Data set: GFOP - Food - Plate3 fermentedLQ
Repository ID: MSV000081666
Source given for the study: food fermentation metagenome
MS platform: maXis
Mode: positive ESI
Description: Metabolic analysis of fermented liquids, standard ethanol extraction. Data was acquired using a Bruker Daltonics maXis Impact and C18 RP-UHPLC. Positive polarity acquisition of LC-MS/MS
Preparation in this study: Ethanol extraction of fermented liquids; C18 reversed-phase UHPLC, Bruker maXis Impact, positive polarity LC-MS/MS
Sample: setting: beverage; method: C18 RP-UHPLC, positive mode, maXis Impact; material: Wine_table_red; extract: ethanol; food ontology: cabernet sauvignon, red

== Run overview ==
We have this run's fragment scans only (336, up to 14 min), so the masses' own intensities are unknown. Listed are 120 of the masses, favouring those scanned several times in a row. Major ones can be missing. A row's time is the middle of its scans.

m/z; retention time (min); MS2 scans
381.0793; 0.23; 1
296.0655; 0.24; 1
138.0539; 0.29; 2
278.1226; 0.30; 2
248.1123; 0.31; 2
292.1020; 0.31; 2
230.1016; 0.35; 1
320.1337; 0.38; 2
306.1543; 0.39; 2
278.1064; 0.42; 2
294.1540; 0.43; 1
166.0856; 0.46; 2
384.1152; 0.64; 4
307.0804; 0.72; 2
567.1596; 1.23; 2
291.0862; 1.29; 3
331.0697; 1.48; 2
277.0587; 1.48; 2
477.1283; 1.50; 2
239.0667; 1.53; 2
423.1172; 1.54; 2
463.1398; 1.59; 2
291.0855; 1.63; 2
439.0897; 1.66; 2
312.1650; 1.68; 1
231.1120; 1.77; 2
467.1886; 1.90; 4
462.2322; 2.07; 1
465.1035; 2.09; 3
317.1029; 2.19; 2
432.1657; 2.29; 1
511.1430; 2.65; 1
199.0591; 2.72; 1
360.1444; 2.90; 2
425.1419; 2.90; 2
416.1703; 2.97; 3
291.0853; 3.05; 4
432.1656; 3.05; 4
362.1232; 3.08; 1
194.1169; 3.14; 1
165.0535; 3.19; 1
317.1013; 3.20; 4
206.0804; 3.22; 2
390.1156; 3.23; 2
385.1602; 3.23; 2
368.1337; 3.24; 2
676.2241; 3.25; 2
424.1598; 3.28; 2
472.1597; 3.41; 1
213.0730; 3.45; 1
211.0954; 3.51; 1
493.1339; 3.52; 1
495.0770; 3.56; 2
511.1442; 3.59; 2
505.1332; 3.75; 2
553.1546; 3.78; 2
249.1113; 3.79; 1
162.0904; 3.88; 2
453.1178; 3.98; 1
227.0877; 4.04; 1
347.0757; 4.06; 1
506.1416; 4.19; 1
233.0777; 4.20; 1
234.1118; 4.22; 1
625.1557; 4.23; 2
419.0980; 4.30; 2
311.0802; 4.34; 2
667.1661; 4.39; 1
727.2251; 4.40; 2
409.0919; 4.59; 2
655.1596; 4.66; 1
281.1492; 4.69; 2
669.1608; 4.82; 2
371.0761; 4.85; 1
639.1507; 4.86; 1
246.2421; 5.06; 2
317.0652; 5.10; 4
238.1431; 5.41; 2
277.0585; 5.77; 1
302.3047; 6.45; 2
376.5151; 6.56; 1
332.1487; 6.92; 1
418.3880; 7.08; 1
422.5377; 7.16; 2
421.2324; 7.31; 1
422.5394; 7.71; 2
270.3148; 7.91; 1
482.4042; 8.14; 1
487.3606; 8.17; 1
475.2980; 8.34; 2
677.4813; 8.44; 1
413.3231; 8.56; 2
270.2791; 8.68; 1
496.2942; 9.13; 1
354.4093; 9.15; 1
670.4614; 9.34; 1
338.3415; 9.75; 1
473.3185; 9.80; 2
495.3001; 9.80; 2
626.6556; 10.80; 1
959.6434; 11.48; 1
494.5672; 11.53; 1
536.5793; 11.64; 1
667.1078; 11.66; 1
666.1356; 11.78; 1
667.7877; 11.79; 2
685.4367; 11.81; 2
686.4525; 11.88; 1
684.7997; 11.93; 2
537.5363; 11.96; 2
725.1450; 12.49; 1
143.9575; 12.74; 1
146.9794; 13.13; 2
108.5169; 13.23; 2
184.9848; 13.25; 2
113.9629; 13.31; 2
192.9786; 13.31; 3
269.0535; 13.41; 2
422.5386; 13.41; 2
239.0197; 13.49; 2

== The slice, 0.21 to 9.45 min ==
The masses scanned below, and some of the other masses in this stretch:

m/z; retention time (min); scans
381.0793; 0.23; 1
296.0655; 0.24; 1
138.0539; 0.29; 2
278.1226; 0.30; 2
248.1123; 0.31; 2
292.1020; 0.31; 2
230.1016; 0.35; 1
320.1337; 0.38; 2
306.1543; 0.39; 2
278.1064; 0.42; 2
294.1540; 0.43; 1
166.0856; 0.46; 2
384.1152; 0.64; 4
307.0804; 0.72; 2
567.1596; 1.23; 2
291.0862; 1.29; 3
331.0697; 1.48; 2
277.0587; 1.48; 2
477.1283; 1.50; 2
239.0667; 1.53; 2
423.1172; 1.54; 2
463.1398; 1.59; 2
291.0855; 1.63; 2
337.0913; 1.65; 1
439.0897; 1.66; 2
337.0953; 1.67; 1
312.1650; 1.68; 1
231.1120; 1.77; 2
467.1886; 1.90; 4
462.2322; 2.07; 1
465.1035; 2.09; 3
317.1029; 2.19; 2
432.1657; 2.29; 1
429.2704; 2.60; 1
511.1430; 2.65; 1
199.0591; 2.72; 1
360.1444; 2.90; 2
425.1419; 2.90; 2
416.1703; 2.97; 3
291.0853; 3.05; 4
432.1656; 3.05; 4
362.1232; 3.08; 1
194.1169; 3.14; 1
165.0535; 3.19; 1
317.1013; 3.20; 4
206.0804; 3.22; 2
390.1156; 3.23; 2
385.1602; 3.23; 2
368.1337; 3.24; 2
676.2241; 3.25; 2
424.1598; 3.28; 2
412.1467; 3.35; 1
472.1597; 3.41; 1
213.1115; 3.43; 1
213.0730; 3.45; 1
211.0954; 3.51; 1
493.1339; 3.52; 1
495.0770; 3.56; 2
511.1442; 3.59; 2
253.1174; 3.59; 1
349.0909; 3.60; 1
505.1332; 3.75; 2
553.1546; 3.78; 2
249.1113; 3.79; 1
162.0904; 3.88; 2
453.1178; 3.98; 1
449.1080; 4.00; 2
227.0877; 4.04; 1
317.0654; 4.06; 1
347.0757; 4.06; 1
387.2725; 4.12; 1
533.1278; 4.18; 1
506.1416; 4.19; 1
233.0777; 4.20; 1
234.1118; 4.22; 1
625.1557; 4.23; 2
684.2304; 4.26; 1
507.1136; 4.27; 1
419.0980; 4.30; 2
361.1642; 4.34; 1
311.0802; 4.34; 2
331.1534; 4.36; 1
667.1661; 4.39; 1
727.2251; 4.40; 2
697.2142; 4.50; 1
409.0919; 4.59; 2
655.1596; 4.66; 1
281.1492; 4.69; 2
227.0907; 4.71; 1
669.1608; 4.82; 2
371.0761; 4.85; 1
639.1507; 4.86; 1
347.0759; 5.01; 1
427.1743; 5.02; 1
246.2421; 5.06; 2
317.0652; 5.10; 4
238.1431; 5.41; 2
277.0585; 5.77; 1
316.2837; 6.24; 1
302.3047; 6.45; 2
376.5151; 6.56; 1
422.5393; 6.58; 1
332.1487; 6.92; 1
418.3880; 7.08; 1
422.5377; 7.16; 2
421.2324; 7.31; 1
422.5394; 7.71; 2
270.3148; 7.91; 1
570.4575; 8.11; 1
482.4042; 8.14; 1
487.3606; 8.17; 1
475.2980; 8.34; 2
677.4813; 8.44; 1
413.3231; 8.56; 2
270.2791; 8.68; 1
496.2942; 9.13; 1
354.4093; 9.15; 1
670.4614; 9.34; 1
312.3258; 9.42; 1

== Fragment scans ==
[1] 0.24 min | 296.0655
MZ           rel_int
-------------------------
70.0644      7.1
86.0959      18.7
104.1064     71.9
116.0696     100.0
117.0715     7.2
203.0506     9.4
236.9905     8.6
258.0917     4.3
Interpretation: [M+K]+ of C8H20NO6P, probably Glycero-3-phosphocholine, C[N+](C)(C)CCOP(=O)([O-])OCC(O)CO. Estimated probability 0.82.
Chance of each structure for C8H20NO6P [M+K]+: Glycero-3-phosphocholine, C[N+](C)(C)CCOP(=O)([O-])OCC(O)CO 82%; none of these 18%
Assigned peaks: 236.9905 C5H11KO6P+ loss of C3H9N; 116.0696 C5H10NO2+; 104.1064 C5H14NO+ choline; 86.0959 C5H12N+; 70.0644 C4H8N+

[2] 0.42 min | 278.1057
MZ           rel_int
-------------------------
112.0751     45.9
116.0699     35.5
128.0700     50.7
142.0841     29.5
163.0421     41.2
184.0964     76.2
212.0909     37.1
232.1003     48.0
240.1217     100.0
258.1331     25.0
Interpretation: Losses from the precursor: CH2O2 to 232.1003. Low-mass fragments fit 116.0699 C5H10NO2+. Formula: undetermined. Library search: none.

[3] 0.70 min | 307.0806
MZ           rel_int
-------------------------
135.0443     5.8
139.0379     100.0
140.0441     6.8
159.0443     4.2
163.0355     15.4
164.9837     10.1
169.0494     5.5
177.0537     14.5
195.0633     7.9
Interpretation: [M+H]+ of C15H14O7, probably Epigallocatechin, Oc1cc(O)c2c(c1)OC(c1cc(O)c(O)c(O)c1)C(O)C2. Estimated probability 0.87.
Chance of each structure for C15H14O7 [M+H]+: Epigallocatechin, Oc1cc(O)c2c(c1)OC(c1cc(O)c(O)c(O)c1)C(O)C2 87%; none of these 13%
Assigned peaks: 195.0633 C10H11O4+; 177.0537 C10H9O3+; 169.0494 C8H9O4+; 159.0443 C10H7O2+; 139.0379 C7H7O3+; 135.0443 C8H7O2+

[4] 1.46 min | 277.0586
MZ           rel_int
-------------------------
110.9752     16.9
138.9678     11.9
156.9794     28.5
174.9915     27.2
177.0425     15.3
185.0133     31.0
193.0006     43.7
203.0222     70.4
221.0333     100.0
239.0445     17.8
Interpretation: Reads as metal adduct ion. Estimated probability 0.82.

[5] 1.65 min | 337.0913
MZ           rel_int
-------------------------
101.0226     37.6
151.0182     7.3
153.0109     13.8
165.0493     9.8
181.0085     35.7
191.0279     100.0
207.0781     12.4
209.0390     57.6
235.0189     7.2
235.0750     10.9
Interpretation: Ion formula probably C16H17O8+. Another ion of the same compound would help confirm this. Some main peaks are unassigned, so the spectrum may be mixed.

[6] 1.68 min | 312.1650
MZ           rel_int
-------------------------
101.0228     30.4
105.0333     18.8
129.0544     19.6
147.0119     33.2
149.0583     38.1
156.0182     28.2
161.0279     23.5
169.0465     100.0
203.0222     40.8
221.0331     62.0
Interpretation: Low-mass fragments fit 101.0228 C4H5O3+. Formula: undetermined. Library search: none.

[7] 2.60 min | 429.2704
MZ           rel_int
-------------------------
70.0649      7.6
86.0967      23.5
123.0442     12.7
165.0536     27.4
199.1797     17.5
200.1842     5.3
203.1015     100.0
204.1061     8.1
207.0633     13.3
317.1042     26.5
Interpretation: Ion C20H37N4O6+, likely [M+H]+ of C20H36N4O6; structure open. Estimated probability 0.96.
Assigned peaks: 207.0633 C11H11O4+; 203.1015 C8H15N2O4+; 199.1797 C11H23N2O+; 165.0536 C9H9O3+; 123.0442 C7H7O2+; 86.0967 C5H12N+; 70.0649 C4H8N+

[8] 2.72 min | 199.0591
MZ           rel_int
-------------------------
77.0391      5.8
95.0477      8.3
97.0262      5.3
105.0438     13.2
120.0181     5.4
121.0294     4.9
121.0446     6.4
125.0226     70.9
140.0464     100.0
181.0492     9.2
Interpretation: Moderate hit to Syringic acid, COc1cc(C(=O)O)cc(OC)c1O; C9H10O5 as [M+H]+. The formula is firmer than the structure.
Assigned peaks: 181.0492 C9H9O4+ loss of H2O; 125.0226 C6H5O3+ loss of C3H6O2; 95.0477 C6H7O+; 77.0391 C6H5+

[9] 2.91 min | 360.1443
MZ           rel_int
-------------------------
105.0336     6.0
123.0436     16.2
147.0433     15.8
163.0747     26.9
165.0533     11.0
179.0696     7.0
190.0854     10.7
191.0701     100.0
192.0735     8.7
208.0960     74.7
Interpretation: Ion C19H22NO6+, likely [M+H]+ of C19H21NO6; structure open. Estimated probability 0.97.
Chance of each structure for C19H21NO6 [M+H]+: Oc1ccc(C2Oc3cc(O)c(C4CCCN4)c(O)c3CC2O)cc1O (in silico) 12%; Oc1ccc(C2Oc3c(c(O)cc(O)c3C3CCCN3)CC2O)cc1O (in silico) 3%; none of these 85%
Assigned peaks: 208.0960 C11H14NO3+; 191.0701 C11H11O3+; 190.0854 C11H12NO2+; 179.0696 C10H11O3+; 165.0533 C9H9O3+; 163.0747 C10H11O2+; 147.0433 C9H7O2+; 123.0436 C7H7O2+; 105.0336 C7H5O+

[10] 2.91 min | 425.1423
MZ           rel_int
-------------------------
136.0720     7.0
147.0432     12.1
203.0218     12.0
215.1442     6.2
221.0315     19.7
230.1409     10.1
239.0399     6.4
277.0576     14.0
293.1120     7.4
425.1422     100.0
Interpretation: Ranked ion formulas (unconfirmed): C14H26N4O9P+ 0.12. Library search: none.

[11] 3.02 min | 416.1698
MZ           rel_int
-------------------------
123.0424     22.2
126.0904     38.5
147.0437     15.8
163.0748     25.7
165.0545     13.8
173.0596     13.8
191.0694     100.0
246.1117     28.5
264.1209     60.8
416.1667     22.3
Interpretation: Ion C22H26NO7+, likely [M+H]+ of C22H25NO7; structure open. Estimated probability 0.94. Class: Flavonoids.
Assigned peaks: 416.1667 C22H26NO7+ (precursor); 264.1209 C14H18NO4+; 246.1117 C14H16NO3+; 191.0694 C11H11O3+; 173.0596 C11H9O2+; 165.0545 C9H9O3+; 163.0748 C10H11O2+; 147.0437 C9H7O2+; 126.0904 C7H12NO+; 123.0424 C7H7O2+

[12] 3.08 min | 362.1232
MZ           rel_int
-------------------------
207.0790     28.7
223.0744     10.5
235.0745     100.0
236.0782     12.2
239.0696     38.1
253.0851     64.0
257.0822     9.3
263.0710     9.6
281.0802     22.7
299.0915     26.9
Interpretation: The ion is C18H20NO7+. Estimated probability 1.00.
Assigned peaks: 299.0915 C17H15O5+ loss of CH5NO2; 281.0802 C17H13O4+; 263.0710 C17H11O3+; 253.0851 C16H13O3+; 239.0696 C15H11O3+; 235.0745 C16H11O2+; 223.0744 C15H11O2+; 207.0790 C15H11O+

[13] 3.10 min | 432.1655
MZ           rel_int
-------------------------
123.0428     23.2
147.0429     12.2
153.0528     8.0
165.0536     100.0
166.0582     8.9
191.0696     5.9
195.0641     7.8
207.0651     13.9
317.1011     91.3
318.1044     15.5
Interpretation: Ion formula probably C22H26NO8+. Estimated probability 0.81.
Assigned peaks: 317.1011 C17H17O6+; 207.0651 C11H11O4+; 195.0641 C10H11O4+; 191.0696 C11H11O3+; 165.0536 C9H9O3+; 153.0528 C8H9O3+; 147.0429 C9H7O2+; 123.0428 C7H7O2+

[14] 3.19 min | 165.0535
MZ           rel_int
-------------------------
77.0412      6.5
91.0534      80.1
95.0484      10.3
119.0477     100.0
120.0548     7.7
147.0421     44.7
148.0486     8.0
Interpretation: The ion is C9H9O3+. Estimated probability 1.00. Class: Cinnamic acids and derivatives.
Assigned peaks: 147.0421 C9H7O2+ loss of H2O; 119.0477 C8H7O+ loss of CH2O2; 95.0484 C6H7O+ loss of C3H2O2; 91.0534 C7H7+ loss of C2H2O3

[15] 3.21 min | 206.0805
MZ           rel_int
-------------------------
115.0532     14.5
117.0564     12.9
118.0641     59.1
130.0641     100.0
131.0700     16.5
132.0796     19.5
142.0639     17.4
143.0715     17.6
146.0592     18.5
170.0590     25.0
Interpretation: Putatively Indolelactic acid (C11H11NO3, [M+H]+): O=C(O)C(O)Cc1c[nH]c2ccccc12.
Assigned peaks: 170.0590 C11H8NO+ loss of 2 H2O; 146.0592 C9H8NO+ loss of C2H4O2; 142.0639 C10H8N+ loss of CH2O2 + H2O; 132.0796 C9H10N+ loss of C2H2O3; 130.0641 C9H8N+ indolylmethyl (quinolinium); 118.0641 C8H8N+ loss of C3H4O3; 115.0532 C9H7+ loss of C2H5NO3

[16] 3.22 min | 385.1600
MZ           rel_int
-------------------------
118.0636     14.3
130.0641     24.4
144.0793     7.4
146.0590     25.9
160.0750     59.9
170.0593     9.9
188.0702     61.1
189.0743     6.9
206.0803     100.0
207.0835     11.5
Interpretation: Ion C17H25N2O8+, likely [M+NH4]+ of C17H21NO8; structure open. Estimated probability 0.97. Class: Indoles and derivatives.
Chance of each structure for C17H21NO8 [M+NH4]+: O=C(O)C(Cc1c[nH]c2ccccc12)OC1OC(CO)C(O)C(O)C1O (in silico) 12%; none of these 88%
Assigned peaks: 206.0803 C11H12NO3+; 188.0702 C11H10NO2+; 170.0593 C11H8NO+; 160.0750 C10H10NO+; 146.0590 C9H8NO+; 144.0793 C10H10N+; 130.0641 C9H8N+; 118.0636 C8H8N+

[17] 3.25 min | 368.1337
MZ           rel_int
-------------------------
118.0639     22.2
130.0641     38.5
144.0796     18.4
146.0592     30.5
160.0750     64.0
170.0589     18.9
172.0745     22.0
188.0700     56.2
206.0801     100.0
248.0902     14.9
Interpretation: Comes out with scan 16, and together they fit one molecule, C17H21NO8, as [M+NH4]+ there and [M+H]+ here. That would make the ion C17H22NO8+.
Chance of each structure for C17H21NO8 [M+H]+: O=C(O)C(O)Cc1cn(C2OC(CO)C(O)C(O)C2O)c2ccccc12 (in silico) 17%; none of these 83%
Assigned peaks: 248.0902 C13H14NO4+; 206.0801 C11H12NO3+; 188.0700 C11H10NO2+; 172.0745 C11H10NO+; 170.0589 C11H8NO+; 160.0750 C10H10NO+; 146.0592 C9H8NO+; 144.0796 C10H10N+; 130.0641 C9H8N+; 118.0639 C8H8N+

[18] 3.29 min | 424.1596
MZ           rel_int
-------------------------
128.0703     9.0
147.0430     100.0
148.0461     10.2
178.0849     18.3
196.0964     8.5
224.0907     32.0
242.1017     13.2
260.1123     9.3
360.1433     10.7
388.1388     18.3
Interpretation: Ion C20H26NO9+, likely [M+H]+ of C20H25NO9; structure open. Estimated probability 0.99.
Chance of each structure for C20H25NO9 [M+H]+: O=C(C=Cc1ccc(O)cc1)OCC1OC(O)(CN2CCCC2C(=O)O)C(O)C1O (in silico) 10%; O=C(C=Cc1ccc(O)cc1)OC1COC(O)(CN2CCCC2C(=O)O)C(O)C1O (in silico) 4%; none of these 86%
Assigned peaks: 388.1388 C20H22NO7+ loss of 2 H2O; 360.1433 C19H22NO6+ loss of CH2O2 + H2O; 260.1123 C11H18NO6+; 242.1017 C11H16NO5+; 224.0907 C11H14NO4+; 196.0964 C10H14NO3+; 178.0849 C10H12NO2+; 147.0430 C9H7O2+; 128.0703 C6H10NO2+

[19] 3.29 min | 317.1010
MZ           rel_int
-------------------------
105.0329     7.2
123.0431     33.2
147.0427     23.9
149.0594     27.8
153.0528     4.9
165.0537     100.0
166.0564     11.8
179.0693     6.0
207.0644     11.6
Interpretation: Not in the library, but it fragments like 3`,4,4`,5,7-Pentahydroxyflavan (Oc1cc(O)c2c(c1)OC(c1ccc(O)c(O)c1)CC2O) offset by +26.0157 = +C2H2. Formula C17H16O6, [M+H]+. Treat the relationship as a lead only.
Assigned peaks: 207.0644 C11H11O4+; 179.0693 C10H11O3+; 165.0537 C9H9O3+; 153.0528 C8H9O3+; 149.0594 C9H9O2+; 147.0427 C9H7O2+; 123.0431 C7H7O2+

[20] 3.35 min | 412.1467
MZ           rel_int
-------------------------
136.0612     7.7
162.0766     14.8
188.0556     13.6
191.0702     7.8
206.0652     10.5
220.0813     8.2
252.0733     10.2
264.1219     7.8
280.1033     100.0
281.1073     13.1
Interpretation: Ion C16H22N5O8+, likely [M+H]+ of C16H21N5O8; structure open. Estimated probability 0.98.
Chance of each structure for C16H21N5O8 [M+H]+: CCOC(=O)CC(Nc1ncnc2c1ncn2C1OC(CO)C(O)C1O)C(=O)O (in silico) 17%; CCOC(=O)C(CC(=O)O)Nc1ncnc2c1ncn2C1OC(CO)C(O)C1O (in silico) 5%; none of these 78%
Assigned peaks: 280.1033 C11H14N5O4+; 191.0702 C11H11O3+; 162.0766 C7H8N5+; 136.0612 C5H6N5+

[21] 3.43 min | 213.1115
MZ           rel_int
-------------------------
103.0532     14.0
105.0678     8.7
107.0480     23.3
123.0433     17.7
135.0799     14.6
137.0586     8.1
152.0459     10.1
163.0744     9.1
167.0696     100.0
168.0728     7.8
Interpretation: Ion C11H17O4+, likely [M+H]+ of C11H16O4; structure open. Estimated probability 0.99.
Assigned peaks: 167.0696 C9H11O3+ loss of C2H6O; 163.0744 C10H11O2+; 137.0586 C8H9O2+ loss of C3H8O2; 135.0799 C9H11O+ loss of C2H6O3; 123.0433 C7H7O2+ loss of C4H10O2; 107.0480 C7H7O+; 103.0532 C8H7+

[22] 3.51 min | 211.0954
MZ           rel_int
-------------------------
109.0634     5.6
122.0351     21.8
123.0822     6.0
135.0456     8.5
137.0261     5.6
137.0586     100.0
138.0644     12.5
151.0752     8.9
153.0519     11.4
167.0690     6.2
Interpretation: Ion C11H15O4+, likely [M+H]+ of C11H14O4; structure open. Estimated probability 0.81.
Chance of each structure for C11H14O4 [M+H]+: COC(=O)CCc1ccc(O)c(OC)c1 49%; none of these 51%
Assigned peaks: 167.0690 C9H11O3+ loss of C2H4O; 151.0752 C9H11O2+ loss of C2H4O2; 137.0586 C8H9O2+ loss of C3H6O2; 109.0634 C7H9O+

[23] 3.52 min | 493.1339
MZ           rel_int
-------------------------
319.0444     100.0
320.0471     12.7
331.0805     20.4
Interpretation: The ion is C23H25O12+. Another ion of the same compound would help confirm this. Estimated probability 0.93.
Assigned peaks: 331.0805 C17H15O7+; 319.0444 C15H11O8+

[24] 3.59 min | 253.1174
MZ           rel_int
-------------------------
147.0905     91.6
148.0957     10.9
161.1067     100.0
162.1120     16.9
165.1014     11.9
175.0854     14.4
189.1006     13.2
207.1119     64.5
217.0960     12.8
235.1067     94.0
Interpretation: Ion C12H17N2O4+, likely [M+H]+ of C12H16N2O4; structure open. Estimated probability 1.00.
Chance of each structure for C12H16N2O4 [M+H]+: 3-ethyl-2,5-pyrazinedipropanoic acid, CCc1nc(CCC(=O)O)cnc1CCC(=O)O 43%; Cc1nc(CCC(=O)O)c(C)nc1CCC(=O)O 11%; O=C(O)CCCc1cnc(CCCC(=O)O)cn1 (in silico) 3%; none of these 43%
Assigned peaks: 235.1067 C12H15N2O3+ loss of H2O; 217.0960 C12H13N2O2+ loss of 2 H2O; 207.1119 C11H15N2O2+ loss of CH2O2; 189.1006 C11H13N2O+ loss of CH2O2 + H2O; 175.0854 C10H11N2O+ loss of C2H6O3; 165.1014 C9H13N2O+ loss of C3H4O3; 161.1067 C10H13N2+ loss of C2H4O4; 147.0905 C9H11N2+

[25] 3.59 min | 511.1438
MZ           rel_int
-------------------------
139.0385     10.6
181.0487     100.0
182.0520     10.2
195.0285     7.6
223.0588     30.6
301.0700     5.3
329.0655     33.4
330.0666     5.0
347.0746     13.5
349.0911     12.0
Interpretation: Ion C23H27O13+, likely [M+H]+ of C23H26O13; structure open. Estimated probability 0.96.
Assigned peaks: 349.0911 C17H17O8+; 347.0746 C17H15O8+; 329.0655 C17H13O7+; 301.0700 C16H13O6+; 223.0588 C11H11O5+; 195.0285 C9H7O5+; 181.0487 C9H9O4+; 139.0385 C7H7O3+

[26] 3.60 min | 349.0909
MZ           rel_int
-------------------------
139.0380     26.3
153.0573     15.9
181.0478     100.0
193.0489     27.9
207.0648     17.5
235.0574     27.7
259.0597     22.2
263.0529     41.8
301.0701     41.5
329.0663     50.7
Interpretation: Ion formula probably C17H17O8+. Estimated probability 0.76.
Assigned peaks: 301.0701 C16H13O6+ loss of CH4O2; 263.0529 C13H11O6+ loss of C4H6O2; 259.0597 C14H11O5+ loss of C3H6O3; 235.0574 C12H11O5+; 207.0648 C11H11O4+; 193.0489 C10H9O4+; 181.0478 C9H9O4+; 139.0380 C7H7O3+

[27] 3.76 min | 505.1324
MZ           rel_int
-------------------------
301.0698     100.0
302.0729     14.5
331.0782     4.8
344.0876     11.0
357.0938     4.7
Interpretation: Ion C24H25O12+, likely [M+H]+ of C24H24O12; structure open. Estimated probability 0.70.
Assigned peaks: 357.0938 C19H17O7+; 331.0782 C17H15O7+; 301.0698 C16H13O6+

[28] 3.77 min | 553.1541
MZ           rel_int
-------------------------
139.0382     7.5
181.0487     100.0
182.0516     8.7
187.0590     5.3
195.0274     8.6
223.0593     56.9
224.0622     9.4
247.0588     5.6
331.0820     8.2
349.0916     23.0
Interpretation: Ion C25H29O14+, likely [M+H]+ of C25H28O14; structure open. Estimated probability 0.98.
Assigned peaks: 349.0916 C17H17O8+; 331.0820 C17H15O7+; 247.0588 C13H11O5+; 223.0593 C11H11O5+; 195.0274 C9H7O5+; 187.0590 C8H11O5+; 181.0487 C9H9O4+; 139.0382 C7H7O3+

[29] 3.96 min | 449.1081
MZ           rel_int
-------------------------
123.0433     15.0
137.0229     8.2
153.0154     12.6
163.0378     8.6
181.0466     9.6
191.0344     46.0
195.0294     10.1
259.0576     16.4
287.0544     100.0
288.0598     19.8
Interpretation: The ion is C21H21O11+. Estimated probability 0.99.
Assigned peaks: 287.0544 C15H11O6+; 259.0576 C14H11O5+; 163.0378 C9H7O3+; 137.0229 C7H5O3+; 123.0433 C7H7O2+

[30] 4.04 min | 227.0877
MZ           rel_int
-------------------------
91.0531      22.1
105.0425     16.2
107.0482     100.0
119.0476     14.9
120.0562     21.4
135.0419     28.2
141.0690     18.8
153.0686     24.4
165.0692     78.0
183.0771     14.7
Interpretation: Low-mass fragments fit 141.0690 C11H9+. Formula: undetermined. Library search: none.

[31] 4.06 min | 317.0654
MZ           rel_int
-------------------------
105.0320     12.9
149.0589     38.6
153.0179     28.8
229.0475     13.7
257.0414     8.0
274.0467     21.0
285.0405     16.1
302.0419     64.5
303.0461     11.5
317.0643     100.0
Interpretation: The ion is C16H13O7+. Estimated probability 1.00.
Assigned peaks: 317.0643 C16H13O7+ (precursor); 257.0414 C14H9O5+ loss of C2H4O2; 229.0475 C13H9O4+ loss of C3H4O3; 153.0179 C7H5O4+; 149.0589 C9H9O2+; 105.0320 C7H5O+

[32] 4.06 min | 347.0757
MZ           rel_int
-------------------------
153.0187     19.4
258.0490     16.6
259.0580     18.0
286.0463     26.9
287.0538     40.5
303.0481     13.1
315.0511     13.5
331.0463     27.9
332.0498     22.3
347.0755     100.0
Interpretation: Syringetin, COc1cc(-c2oc3cc(O)cc(O)c3c(=O)c2O)cc(OC)c1O or a close isomer (C17H14O8, [M+H]+). Estimated probability 0.99.
Chance of each structure for C17H14O8 [M+H]+: Syringetin, COc1cc(-c2oc3cc(O)cc(O)c3c(=O)c2O)cc(OC)c1O 14%; none of these 86%
Assigned peaks: 347.0755 C17H15O8+ (precursor); 303.0481 C15H11O7+ loss of C2H4O; 287.0538 C15H11O6+ loss of C2H4O2; 259.0580 C14H11O5+ loss of C3H4O3

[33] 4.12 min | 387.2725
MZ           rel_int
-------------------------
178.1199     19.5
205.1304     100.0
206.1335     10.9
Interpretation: The ion is C20H36N4NaO2+. Estimated probability 0.98.
Assigned peaks: 205.1304 C10H18N2NaO+; 178.1199 C9H17NNaO+

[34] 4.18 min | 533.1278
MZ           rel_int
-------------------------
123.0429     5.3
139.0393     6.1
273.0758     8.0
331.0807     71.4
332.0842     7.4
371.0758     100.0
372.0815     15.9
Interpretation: Ion C25H25O13+, likely [M+H]+ of C25H24O13; structure open. Estimated probability 0.77.
Chance of each structure for C25H24O13 [M+H]+: Oxovitisin A, COc1cc(-c2oc3cc(=O)cc4oc(O)cc(c2OC2OC(CO)C(O)C(O)C2O)c43)cc(OC)c1O 44%; none of these 56%
Assigned peaks: 371.0758 C19H15O8+; 331.0807 C17H15O7+; 273.0758 C15H13O5+; 139.0393 C7H7O3+; 123.0429 C7H7O2+

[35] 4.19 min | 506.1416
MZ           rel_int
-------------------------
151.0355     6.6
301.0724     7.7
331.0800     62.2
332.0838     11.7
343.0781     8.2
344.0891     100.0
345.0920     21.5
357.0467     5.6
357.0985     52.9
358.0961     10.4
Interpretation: Losses from the precursor: C6H10O5 to 344.0891. Ranked ion formulas (unconfirmed): C25H25NNaO9+ 0.10. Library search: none.

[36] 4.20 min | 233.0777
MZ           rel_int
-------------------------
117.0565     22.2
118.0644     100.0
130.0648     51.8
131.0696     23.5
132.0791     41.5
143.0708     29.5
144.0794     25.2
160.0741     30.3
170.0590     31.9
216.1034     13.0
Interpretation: Low-mass fragments fit 130.0648 C9H8N+. Commonly read as 130.0648 (indole methylene), though other structures fit. Ranked ion formulas (unconfirmed): C9H14KN4O+ 0.12. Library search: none.

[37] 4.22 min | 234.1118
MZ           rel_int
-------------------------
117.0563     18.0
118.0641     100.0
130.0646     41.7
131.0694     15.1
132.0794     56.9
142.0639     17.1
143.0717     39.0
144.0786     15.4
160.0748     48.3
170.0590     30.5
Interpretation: Ion C13H16NO3+, likely [M+H]+ of C13H15NO3; structure open. Estimated probability 1.00. Class: Indoles and derivatives.
Chance of each structure for C13H15NO3 [M+H]+: ethyl 2-hydroxy-3-(1H-indol-2-yl)propanoate, CCOC(=O)C(O)Cc1cc2ccccc2[nH]1 17%; ethyl 2-hydroxy-3-(1H-indol-3-yl)propanoate, CCOC(=O)C(O)Cc1c[nH]c2ccccc12 (in silico) 12%; none of these 71%
Assigned peaks: 170.0590 C11H8NO+; 160.0748 C10H10NO+ loss of C3H6O2; 142.0639 C10H8N+ loss of C3H8O3; 132.0794 C9H10N+; 130.0646 C9H8N+; 118.0641 C8H8N+

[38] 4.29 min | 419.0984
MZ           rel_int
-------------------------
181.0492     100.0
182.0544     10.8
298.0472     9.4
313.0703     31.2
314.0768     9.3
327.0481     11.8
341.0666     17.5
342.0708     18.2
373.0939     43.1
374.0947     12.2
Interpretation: The ion is C20H19O10+. Estimated probability 1.00.
Assigned peaks: 327.0481 C17H11O7+ loss of C3H8O3; 313.0703 C17H13O6+; 181.0492 C9H9O4+

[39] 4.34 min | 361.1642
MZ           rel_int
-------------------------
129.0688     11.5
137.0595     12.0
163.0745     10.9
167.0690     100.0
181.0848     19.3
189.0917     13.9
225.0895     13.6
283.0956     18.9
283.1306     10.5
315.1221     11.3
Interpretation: Ion C20H25O6+, likely [M+H]+ of C20H24O6; structure open. Estimated probability 0.91.
Assigned peaks: 315.1221 C18H19O5+ loss of C2H6O; 283.1306 C18H19O3+ loss of C2H6O3; 283.0956 C17H15O4+; 225.0895 C15H13O2+; 181.0848 C10H13O3+; 167.0690 C9H11O3+; 163.0745 C10H11O2+; 137.0595 C8H9O2+; 129.0688 C10H9+

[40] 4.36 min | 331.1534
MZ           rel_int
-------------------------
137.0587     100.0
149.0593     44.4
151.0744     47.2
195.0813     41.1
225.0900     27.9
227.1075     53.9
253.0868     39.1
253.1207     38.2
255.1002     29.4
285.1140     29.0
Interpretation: Ion C19H23O5+, likely [M+H]+ of C19H22O5; structure open. Estimated probability 0.91.
Assigned peaks: 255.1002 C16H15O3+ loss of C3H8O2; 253.1207 C17H17O2+ loss of C2H6O3; 225.0900 C15H13O2+; 151.0744 C9H11O2+; 149.0593 C9H9O2+; 137.0587 C8H9O2+

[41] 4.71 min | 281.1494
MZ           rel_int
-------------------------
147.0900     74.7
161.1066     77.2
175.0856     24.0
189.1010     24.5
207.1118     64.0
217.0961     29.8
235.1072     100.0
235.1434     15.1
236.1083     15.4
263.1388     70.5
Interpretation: Ion C14H21N2O4+, likely [M+H]+ of C14H20N2O4; structure open. Estimated probability 0.99.
Assigned peaks: 263.1388 C14H19N2O3+ loss of H2O; 235.1434 C13H19N2O2+ loss of CH2O2; 235.1072 C12H15N2O3+ loss of C2H6O; 217.0961 C12H13N2O2+; 207.1118 C11H15N2O2+ loss of C3H6O2; 189.1010 C11H13N2O+ loss of C3H8O3; 175.0856 C10H11N2O+; 161.1066 C10H13N2+; 147.0900 C9H11N2+

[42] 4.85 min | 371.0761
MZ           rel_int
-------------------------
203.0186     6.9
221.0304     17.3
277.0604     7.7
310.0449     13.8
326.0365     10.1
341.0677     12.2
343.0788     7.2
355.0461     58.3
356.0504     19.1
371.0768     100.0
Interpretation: Ion C19H15O8+, likely [M+H]+ of C19H14O8; structure open.

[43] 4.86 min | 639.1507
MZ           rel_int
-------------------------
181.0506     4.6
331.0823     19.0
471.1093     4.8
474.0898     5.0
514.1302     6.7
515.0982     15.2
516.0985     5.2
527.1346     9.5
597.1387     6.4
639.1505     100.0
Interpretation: Losses from the precursor: C2H2O to 597.1387. Ranked ion formulas (unconfirmed): C32H31O12S+ 0.17. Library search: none.

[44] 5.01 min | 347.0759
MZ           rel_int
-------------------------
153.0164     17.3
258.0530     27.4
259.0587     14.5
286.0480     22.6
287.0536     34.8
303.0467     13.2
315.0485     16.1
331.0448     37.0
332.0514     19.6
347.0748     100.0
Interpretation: Formula C17H14O8, ion [M+H]+. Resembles Syringetin (COc1cc(-c2oc3cc(O)cc(O)c3c(=O)c2O)cc(OC)c1O) but not peak for peak; possibly an isomer.
Assigned peaks: 347.0748 C17H15O8+ (precursor); 331.0448 C16H11O8+ loss of CH4; 315.0485 C16H11O7+ loss of CH4O; 303.0467 C15H11O7+ loss of C2H4O; 287.0536 C15H11O6+ loss of C2H4O2; 259.0587 C14H11O5+ loss of C3H4O3; 153.0164 C7H5O4+

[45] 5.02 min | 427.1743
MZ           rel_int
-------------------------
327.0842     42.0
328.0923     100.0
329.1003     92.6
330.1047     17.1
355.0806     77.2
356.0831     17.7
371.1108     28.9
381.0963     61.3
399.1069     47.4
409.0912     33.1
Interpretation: Losses from the precursor: C4H8 to 371.1108. Ranked ion formulas (unconfirmed): C24H27O7+ 0.57. The first would be C24H26O7 as [M+H]+. If C24H27O7+: fragments: 371.1108 C20H19O7+, 355.0806 C19H15O7+, 329.1003 C18H17O6+, 327.0842 C18H15O6+. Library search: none.

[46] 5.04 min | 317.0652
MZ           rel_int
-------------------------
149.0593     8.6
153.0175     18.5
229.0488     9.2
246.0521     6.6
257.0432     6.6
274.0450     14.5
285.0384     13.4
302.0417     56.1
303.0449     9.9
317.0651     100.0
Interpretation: The ion is C16H13O7+. Estimated probability 1.00.
Assigned peaks: 317.0651 C16H13O7+ (precursor); 285.0384 C15H9O6+ loss of CH4O; 257.0432 C14H9O5+ loss of C2H4O2; 229.0488 C13H9O4+ loss of C3H4O3; 153.0175 C7H5O4+; 149.0593 C9H9O2+

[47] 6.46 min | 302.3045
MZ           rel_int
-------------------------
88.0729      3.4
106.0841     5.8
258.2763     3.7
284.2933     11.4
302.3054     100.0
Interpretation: The ion is C18H40NO2+. Estimated probability 1.00.
Assigned peaks: 302.3054 C18H40NO2+ (precursor); 284.2933 C18H38NO+ loss of H2O; 258.2763 C16H36NO+ loss of C2H4O

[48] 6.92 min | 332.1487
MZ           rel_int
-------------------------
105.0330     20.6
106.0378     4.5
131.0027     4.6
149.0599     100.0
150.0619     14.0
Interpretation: Likely Diethylene glycol dibenzoate, O=C(OCCOCCOC(=O)c1ccccc1)c1ccccc1 or a close isomer (C18H18O5, [M+NH4]+). Estimated probability 0.89. Class: Benzene and substituted derivatives.
Chance of each structure for C18H18O5 [M+NH4]+: Diethylene glycol dibenzoate, O=C(OCCOCCOC(=O)c1ccccc1)c1ccccc1 49%; none of these 51%
Assigned peaks: 149.0599 C9H9O2+; 105.0330 C7H5O+

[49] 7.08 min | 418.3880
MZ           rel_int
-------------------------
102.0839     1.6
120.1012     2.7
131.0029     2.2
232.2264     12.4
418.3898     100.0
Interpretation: Ion formula probably C24H52NO4+. Estimated probability 0.67.
Assigned peaks: 418.3898 C24H52NO4+ (precursor); 232.2264 C13H30NO2+; 120.1012 C5H14NO2+

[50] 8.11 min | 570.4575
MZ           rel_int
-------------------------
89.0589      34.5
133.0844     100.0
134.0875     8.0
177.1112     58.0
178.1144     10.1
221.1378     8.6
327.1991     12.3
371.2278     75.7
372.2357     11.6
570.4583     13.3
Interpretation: Ion C29H64NO9+, likely [M+NH4]+ of C29H60O9; structure open. Estimated probability 0.93.
Chance of each structure for C29H60O9 [M+NH4]+: CCCCCCCCCCCC(C)OCCOCCOCCOCCOCCOCCOCCOCCO 26%; CCCCCCCCCCCCCOCCOCCOCCOCCOCCOCCOCCOCCO 14%; CCCCCCCCCCC(CC)OCCOCCOCCOCCOCCOCCOCCOCCO (in silico) 4%; CCCCCCC(CCCCCC)OCCOCCOCCOCCOCCOCCOCCOCCO (in silico) 3%; none of these 53%
Assigned peaks: 570.4583 C29H64NO9+ (precursor); 371.2278 C16H35O9+; 327.1991 C14H31O8+; 221.1378 C10H21O5+; 177.1112 C8H17O4+; 133.0844 C6H13O3+; 89.0589 C4H9O2+

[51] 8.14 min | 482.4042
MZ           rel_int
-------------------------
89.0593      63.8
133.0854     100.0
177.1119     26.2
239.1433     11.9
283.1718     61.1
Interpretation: Tentatively CCCCCCCCCCCCCOCCOCCOCCOCCOCCOCCO or a related isomer (C25H52O7, [M+NH4]+). Estimated probability 0.50.
Assigned peaks: 283.1718 C12H27O7+

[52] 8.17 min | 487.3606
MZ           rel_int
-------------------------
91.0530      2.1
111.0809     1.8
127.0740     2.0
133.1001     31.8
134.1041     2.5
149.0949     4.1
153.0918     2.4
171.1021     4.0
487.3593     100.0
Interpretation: Comes out with scan 51, and together they fit one molecule, C25H52O7, as [M+NH4]+ there and [M+Na]+ here. That would make the ion C25H52NaO7+.
Assigned peaks: 487.3593 C25H52NaO7+ (precursor); 149.0949 C10H13O+; 133.1001 C10H13+; 127.0740 C7H11O2+; 111.0809 C7H11O+; 91.0530 C7H7+

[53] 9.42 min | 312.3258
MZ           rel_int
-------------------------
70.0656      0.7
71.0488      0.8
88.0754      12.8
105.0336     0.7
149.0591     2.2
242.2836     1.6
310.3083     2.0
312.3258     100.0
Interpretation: Ion C20H42NO+, likely [M+H]+ of C20H41NO; structure open. Estimated probability 0.91.
Chance of each structure for C20H41NO [M+H]+: N-hexadecylbutanamide, CCCCCCCCCCCCCCCCNC(=O)CCC 6%; 4-hexadecylmorpholine, CCCCCCCCCCCCCCCCN1CCOCC1 4%; N-hexadecyl-2-methylpropanamide, CCCCCCCCCCCCCCCCNC(=O)C(C)C 4%; none of these 86%
Assigned peaks: 312.3258 C20H42NO+ (precursor); 242.2836 C16H36N+ loss of C4H6O; 88.0754 C4H10NO+; 71.0488 C4H7O+; 70.0656 C4H8N+

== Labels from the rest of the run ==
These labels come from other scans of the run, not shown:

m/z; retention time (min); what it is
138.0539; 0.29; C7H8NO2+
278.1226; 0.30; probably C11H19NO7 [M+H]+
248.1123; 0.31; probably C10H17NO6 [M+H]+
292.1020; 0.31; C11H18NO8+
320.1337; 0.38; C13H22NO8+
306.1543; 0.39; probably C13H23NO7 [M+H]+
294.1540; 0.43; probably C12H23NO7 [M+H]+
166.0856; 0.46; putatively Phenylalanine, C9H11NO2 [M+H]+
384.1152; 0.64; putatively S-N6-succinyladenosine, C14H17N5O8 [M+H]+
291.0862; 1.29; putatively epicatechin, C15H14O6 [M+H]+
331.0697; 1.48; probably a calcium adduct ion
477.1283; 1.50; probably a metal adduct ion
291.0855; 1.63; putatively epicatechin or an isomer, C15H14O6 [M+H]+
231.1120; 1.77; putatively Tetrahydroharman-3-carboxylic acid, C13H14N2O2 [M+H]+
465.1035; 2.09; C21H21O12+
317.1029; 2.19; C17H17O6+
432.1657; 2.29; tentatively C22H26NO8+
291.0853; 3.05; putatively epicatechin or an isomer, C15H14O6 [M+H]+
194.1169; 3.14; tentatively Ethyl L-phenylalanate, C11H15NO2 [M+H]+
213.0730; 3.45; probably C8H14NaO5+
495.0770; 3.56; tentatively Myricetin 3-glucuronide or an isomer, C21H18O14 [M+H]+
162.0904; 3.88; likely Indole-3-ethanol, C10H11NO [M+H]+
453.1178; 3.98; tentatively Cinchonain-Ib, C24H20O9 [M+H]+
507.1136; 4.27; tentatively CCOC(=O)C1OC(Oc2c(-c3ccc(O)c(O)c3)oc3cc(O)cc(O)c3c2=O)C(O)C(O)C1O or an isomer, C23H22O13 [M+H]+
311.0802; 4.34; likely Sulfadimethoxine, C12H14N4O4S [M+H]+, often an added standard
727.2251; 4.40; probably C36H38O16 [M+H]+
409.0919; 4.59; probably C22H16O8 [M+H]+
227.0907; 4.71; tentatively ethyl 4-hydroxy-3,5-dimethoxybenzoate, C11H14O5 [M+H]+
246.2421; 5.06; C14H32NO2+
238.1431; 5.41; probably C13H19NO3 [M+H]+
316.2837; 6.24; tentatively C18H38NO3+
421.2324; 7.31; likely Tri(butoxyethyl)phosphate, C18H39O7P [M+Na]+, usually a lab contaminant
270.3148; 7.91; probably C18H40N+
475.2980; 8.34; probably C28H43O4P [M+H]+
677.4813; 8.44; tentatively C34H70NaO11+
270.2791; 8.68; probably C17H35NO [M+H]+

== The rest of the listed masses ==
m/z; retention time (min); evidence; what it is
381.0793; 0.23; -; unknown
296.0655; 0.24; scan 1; likely Glycero-3-phosphocholine, C8H20NO6P [M+K]+
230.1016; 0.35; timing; probably [M+H-H2O]+ of the molecule that gives 248.1123 (C10H17NO6)
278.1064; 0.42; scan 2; unknown
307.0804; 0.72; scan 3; likely Epigallocatechin, C15H14O7 [M+H]+
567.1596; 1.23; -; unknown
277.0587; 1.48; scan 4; probably a metal adduct ion
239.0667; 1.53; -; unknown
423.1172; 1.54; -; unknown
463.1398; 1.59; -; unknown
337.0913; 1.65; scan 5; tentatively C16H17O8+ (the spectrum may be mixed)
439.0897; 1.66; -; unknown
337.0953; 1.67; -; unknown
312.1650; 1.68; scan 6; unknown
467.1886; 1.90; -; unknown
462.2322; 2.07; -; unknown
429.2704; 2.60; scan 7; probably C20H36N4O6 [M+H]+
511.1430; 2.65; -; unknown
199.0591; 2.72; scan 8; tentatively Syringic acid or an isomer, C9H10O5 [M+H]+
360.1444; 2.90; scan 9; probably C19H21NO6 [M+H]+
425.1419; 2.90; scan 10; unknown
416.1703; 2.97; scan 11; probably C22H25NO7 [M+H]+
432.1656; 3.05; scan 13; tentatively C22H26NO8+
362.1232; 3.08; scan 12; C18H20NO7+
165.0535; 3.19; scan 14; C9H9O3+
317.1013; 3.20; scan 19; probably C17H16O6 [M+H]+
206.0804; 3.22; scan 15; putatively Indolelactic acid, C11H11NO3 [M+H]+
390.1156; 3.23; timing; probably [M+Na]+ of the molecule that gives 368.1337 (C17H21NO8)
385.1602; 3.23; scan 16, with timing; probably [M+NH4]+ of the molecule that gives 368.1337 (C17H21NO8)
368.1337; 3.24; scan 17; probably C17H21NO8 [M+H]+
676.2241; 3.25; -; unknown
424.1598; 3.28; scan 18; probably C20H25NO9 [M+H]+
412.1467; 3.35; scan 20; probably C16H21N5O8 [M+H]+
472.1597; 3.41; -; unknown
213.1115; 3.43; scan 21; probably C11H16O4 [M+H]+
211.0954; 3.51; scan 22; probably C11H14O4 [M+H]+
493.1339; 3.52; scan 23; probably C23H25O12+
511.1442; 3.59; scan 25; probably C23H26O13 [M+H]+
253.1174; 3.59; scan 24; probably C12H16N2O4 [M+H]+
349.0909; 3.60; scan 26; tentatively C17H17O8+
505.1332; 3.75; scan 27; probably C24H24O12 [M+H]+
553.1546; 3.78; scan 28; probably C25H28O14 [M+H]+
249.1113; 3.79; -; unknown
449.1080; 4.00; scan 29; C21H21O11+
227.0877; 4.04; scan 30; unknown
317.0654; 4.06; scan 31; C16H13O7+
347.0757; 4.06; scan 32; Syringetin or an isomer, C17H14O8 [M+H]+
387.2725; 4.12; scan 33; C20H36N4NaO2+
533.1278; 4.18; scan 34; probably C25H24O13 [M+H]+
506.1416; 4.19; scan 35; unknown
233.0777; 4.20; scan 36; unknown
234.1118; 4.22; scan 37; probably C13H15NO3 [M+H]+
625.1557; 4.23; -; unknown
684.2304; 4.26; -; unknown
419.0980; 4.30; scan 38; C20H19O10+
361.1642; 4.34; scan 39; probably C20H24O6 [M+H]+
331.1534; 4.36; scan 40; probably C19H22O5 [M+H]+
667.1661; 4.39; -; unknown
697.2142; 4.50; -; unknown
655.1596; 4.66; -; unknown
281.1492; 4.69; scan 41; probably C14H20N2O4 [M+H]+
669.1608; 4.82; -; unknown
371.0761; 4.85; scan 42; probably C19H14O8 [M+H]+
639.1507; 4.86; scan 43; unknown
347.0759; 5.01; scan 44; tentatively Syringetin or an isomer, C17H14O8 [M+H]+
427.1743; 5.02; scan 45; unknown
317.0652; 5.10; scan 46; C16H13O7+
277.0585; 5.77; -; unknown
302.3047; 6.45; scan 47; C18H40NO2+
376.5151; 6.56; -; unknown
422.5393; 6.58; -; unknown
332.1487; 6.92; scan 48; likely Diethylene glycol dibenzoate or an isomer, C18H18O5 [M+NH4]+, usually a lab contaminant
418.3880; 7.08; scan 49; tentatively C24H52NO4+
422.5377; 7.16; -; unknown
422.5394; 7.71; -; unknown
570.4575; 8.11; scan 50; probably C29H60O9 [M+NH4]+
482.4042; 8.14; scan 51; tentatively CCCCCCCCCCCCCOCCOCCOCCOCCOCCOCCO or an isomer, C25H52O7 [M+NH4]+, usually a lab contaminant
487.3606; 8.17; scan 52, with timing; probably [M+Na]+ of the molecule that gives 482.4042 (tentatively CCCCCCCCCCCCCOCCOCCOCCOCCOCCOCCO or an isomer), usually a lab contaminant
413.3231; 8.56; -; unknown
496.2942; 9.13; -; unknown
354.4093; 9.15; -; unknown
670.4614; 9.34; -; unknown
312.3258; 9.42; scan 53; probably C20H41NO [M+H]+

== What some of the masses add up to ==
- At 0.31 min, 2 masses probably come from one molecule, C10H17NO6: 248.1123 [M+H]+ and 230.1016 [M+H-H2O]+.
- At 3.24 min, 3 masses probably come from one molecule, C17H21NO8: 368.1337 [M+H]+, 390.1156 [M+Na]+ and 385.1602 [M+NH4]+.
- At 8.14 min, 2 masses probably come from one molecule, tentatively CCCCCCCCCCCCCOCCOCCOCCOCCOCCOCCO or an isomer (C25H52O7), usually a lab contaminant: 482.4042 [M+NH4]+ and 487.3606 [M+Na]+.